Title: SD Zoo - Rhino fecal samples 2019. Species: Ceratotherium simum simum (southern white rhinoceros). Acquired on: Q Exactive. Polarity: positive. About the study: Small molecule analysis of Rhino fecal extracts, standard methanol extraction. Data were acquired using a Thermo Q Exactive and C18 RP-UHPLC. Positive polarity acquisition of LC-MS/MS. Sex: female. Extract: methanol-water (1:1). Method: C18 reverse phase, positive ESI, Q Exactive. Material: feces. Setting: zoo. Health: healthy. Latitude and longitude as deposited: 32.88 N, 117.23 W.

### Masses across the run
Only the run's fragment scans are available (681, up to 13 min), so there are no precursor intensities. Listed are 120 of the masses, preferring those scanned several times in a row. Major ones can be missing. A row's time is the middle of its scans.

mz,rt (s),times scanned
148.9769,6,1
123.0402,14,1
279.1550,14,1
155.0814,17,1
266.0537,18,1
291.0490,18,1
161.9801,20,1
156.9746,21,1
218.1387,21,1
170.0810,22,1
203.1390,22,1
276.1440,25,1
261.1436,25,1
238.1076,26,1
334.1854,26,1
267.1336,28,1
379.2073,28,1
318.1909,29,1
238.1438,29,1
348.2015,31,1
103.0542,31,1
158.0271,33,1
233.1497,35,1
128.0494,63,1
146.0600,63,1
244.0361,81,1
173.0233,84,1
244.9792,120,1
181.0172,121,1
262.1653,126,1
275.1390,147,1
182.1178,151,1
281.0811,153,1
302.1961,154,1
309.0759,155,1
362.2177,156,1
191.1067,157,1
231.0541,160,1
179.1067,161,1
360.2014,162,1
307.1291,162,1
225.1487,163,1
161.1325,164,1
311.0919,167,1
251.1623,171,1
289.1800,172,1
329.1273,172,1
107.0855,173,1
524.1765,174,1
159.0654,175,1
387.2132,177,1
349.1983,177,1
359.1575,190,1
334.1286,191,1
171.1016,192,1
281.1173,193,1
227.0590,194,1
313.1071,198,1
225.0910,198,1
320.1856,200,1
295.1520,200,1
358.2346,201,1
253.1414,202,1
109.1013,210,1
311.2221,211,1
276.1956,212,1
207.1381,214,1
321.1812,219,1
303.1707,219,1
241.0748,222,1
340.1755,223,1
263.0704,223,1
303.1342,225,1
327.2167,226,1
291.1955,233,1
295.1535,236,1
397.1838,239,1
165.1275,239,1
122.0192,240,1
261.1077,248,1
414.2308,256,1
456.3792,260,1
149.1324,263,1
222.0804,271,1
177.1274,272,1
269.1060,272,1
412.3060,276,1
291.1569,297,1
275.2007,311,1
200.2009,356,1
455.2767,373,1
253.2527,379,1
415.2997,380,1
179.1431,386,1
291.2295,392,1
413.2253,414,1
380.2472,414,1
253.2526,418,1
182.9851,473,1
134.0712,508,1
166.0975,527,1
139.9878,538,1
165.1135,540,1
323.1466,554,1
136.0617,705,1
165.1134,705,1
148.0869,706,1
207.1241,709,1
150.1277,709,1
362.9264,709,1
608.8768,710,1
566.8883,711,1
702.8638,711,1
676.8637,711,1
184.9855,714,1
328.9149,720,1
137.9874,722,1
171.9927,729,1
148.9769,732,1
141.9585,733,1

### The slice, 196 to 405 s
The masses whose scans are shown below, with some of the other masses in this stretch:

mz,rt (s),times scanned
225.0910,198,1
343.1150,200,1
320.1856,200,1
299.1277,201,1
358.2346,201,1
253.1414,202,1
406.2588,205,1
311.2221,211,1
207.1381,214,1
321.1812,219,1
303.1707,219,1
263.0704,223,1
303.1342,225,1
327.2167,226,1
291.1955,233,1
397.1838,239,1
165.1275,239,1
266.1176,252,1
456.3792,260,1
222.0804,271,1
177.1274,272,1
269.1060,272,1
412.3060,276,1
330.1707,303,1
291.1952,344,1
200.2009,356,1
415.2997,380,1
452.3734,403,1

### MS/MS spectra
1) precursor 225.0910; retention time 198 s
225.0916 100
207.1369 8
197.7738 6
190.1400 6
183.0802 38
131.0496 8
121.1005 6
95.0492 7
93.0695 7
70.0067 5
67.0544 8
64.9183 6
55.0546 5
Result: Tentative composition C15H13O2+. Possibly formed in the source. (p = 0.85).
Assigned peaks: 225.0916 = C15H13O2+ (precursor); 183.0802 = C13H11O+ loss of C2H2O; 131.0496 = C9H7O+ loss of C6H6O; 95.0492 = C6H7O+; 93.0695 = C7H9+; 67.0544 = C5H7+; 55.0546 = C4H7+

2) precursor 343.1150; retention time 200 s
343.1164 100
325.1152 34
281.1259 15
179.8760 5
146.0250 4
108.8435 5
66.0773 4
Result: Tentative composition C17H20NaO6+. Another ion of the same compound would help confirm this.

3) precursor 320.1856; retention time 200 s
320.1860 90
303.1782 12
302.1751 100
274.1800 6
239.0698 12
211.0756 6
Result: Likely formula C18H25NO4 ([M+H]+, ion C18H26NO4+). (p = 0.74).
Assigned peaks: 320.1860 = C18H26NO4+ (precursor); 302.1751 = C18H24NO3+ loss of H2O; 274.1800 = C17H24NO2+ loss of CH2O2

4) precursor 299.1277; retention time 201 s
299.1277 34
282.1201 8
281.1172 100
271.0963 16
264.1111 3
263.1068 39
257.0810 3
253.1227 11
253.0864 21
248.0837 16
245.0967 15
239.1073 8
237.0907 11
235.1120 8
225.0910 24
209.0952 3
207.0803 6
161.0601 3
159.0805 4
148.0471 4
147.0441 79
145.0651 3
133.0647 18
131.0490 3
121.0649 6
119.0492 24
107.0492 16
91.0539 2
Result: [M+H]+ of C18H18O4, probably Enterolactone, O=C1OCC(Cc2cccc(O)c2)C1Cc1cccc(O)c1. (p = 0.74).
Assigned peaks: 299.1277 = C18H19O4+ (precursor); 281.1172 = C18H17O3+ loss of H2O; 271.0963 = C16H15O4+ loss of C2H4; 263.1068 = C18H15O2+ loss of 2 H2O; 253.1227 = C17H17O2+ loss of CH2O2; 253.0864 = C16H13O3+ loss of C2H6O; 248.0837 = C17H12O2+•; 245.0967 = C18H13O+ loss of 3 H2O; 239.1073 = C16H15O2+ loss of C2H4O2; 237.0907 = C16H13O2+ loss of C2H6O2; 235.1120 = C17H15O+ loss of CH2O2 + H2O; 225.0910 = C15H13O2+ loss of C3H6O2; 207.0803 = C15H11O+ loss of C3H8O3; 159.0805 = C11H11O+; 147.0441 = C9H7O2+; 133.0647 = C9H9O+; 121.0649 = C8H9O+; 119.0492 = C8H7O+; 107.0492 = C7H7O+ (piece *Cc1cccc(O)c1)
Chance of each structure for C18H18O4 [M+H]+: Enterolactone, O=C1OCC(Cc2cccc(O)c2)C1Cc1cccc(O)c1 (0.74); something else (0.26)

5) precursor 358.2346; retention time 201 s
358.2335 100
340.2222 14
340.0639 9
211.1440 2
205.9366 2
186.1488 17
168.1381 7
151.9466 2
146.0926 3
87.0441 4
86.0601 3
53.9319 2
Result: Tentative composition C17H32N3O5+. A better scan would help confirm this. (p = 0.78).
Assigned peaks: 358.2335 = C17H32N3O5+ (precursor); 211.1440 = C11H19N2O2+; 186.1488 = C10H20NO2+; 168.1381 = C10H18NO+; 146.0926 = C5H12N3O2+; 87.0441 = C4H7O2+; 86.0601 = C4H8NO+

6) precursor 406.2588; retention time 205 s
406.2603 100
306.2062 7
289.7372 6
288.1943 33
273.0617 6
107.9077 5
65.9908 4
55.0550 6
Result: Tentative composition C23H36NO5+. A better scan would help confirm this. (p = 0.86).
Assigned peaks: 406.2603 = C23H36NO5+ (precursor); 306.2062 = C18H28NO3+; 55.0550 = C4H7+

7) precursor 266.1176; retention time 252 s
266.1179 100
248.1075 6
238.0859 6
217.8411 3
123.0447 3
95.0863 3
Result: Ion formula C17H16NO2+; adduct and structure open. (p = 0.98).
Assigned peaks: 266.1179 = C17H16NO2+ (precursor); 248.1075 = C17H14NO+ loss of H2O; 238.0859 = C15H12NO2+ loss of C2H4; 123.0447 = C7H7O2+; 95.0863 = C7H11+
Chance of each structure for C17H15NO2 [M+H]+: 2-ethyl-1-(methylamino)anthracene-9,10-dione, CCc1ccc2c(c1NC)C(=O)c1ccccc1C2=O (0.07); N-(6-ethyl-2-phenylchromen-4-ylidene)hydroxylamine, CCc1ccc2oc(-c3ccccc3)cc(=NO)c2c1 (0.04); something else (0.89)

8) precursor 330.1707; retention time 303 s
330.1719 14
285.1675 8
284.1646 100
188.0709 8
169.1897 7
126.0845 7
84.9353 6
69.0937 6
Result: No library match. Ranked ion formulas (unconfirmed): C19H24NO4+, score 0.65. Top candidate: [M+H]+ of C19H23NO4. Under C19H24NO4+: fragment formulas: 284.1646 C18H22NO2+, 188.0709 C11H10NO2+. Precursor loses CH2O2 to 284.1646.

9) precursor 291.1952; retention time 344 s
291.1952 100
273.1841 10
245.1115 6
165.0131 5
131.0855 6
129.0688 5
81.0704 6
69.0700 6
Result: Ion formula C18H27O3+; adduct and structure open.

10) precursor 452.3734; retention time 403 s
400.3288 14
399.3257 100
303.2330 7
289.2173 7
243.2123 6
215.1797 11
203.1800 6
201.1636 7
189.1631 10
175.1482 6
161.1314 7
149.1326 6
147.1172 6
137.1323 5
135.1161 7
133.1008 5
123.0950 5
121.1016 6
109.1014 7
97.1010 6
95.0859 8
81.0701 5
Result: Likely formula C27H46O4 ([M+NH4]+, ion C27H50NO4+). (p = 0.91). Class: Steroids and steroid derivatives.
Assigned peaks: 399.3257 = C27H43O2+ loss of 2 H2O + NH3; 215.1797 = C16H23+; 203.1800 = C15H23+; 201.1636 = C15H21+; 189.1631 = C14H21+; 175.1482 = C13H19+; 149.1326 = C11H17+; 147.1172 = C11H15+; 137.1323 = C10H17+; 135.1161 = C10H15+; 133.1008 = C10H13+; 121.1016 = C9H13+; 109.1014 = C8H13+; 97.1010 = C7H13+; 95.0859 = C7H11+; 81.0701 = C6H9+
Chance of each structure for C27H46O4 [M+NH4]+: 3beta,7beta-Dihydroxy-5beta-cholestan-26-oic acid, CC(CCCC(C)C1CCC2C3C(O)CC4CC(O)CCC4(C)C3CCC12C)C(=O)O (0.29); 3beta,12alpha-Dihydroxy-5beta-cholestan-26-oic acid, CC(CCCC(C)C1CCC2C3CCC4CC(O)CCC4(C)C3CC(O)C12C)C(=O)O (0.10); something else (0.61)

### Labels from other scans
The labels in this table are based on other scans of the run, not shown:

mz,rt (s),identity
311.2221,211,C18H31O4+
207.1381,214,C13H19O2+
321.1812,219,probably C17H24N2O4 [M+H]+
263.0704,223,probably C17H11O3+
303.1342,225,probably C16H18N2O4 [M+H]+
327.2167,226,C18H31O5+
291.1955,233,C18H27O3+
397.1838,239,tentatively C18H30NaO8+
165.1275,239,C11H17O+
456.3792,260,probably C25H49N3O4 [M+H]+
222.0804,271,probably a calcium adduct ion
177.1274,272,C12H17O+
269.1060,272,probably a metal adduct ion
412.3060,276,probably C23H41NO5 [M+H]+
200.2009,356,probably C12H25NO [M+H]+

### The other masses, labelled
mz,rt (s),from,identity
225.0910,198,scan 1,tentatively C15H13O2+
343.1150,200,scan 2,tentatively C17H20NaO6+
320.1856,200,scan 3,probably C18H25NO4 [M+H]+
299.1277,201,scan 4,"likely Enterolactone, C18H18O4 [M+H]+"
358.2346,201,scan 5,tentatively C17H32N3O5+
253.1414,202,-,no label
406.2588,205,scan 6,tentatively C23H36NO5+
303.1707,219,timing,probably [M+H-H2O]+ of the molecule that gives 321.1812 (C17H24N2O4)
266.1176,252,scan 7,C17H16NO2+
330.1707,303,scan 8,no label
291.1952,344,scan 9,probably C18H27O3+
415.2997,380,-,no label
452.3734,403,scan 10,probably C27H46O4 [M+NH4]+

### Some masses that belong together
- At 219 s, 2 masses probably come from one molecule, C17H24N2O4: 321.1812 [M+H]+ and 303.1707 [M+H-H2O]+.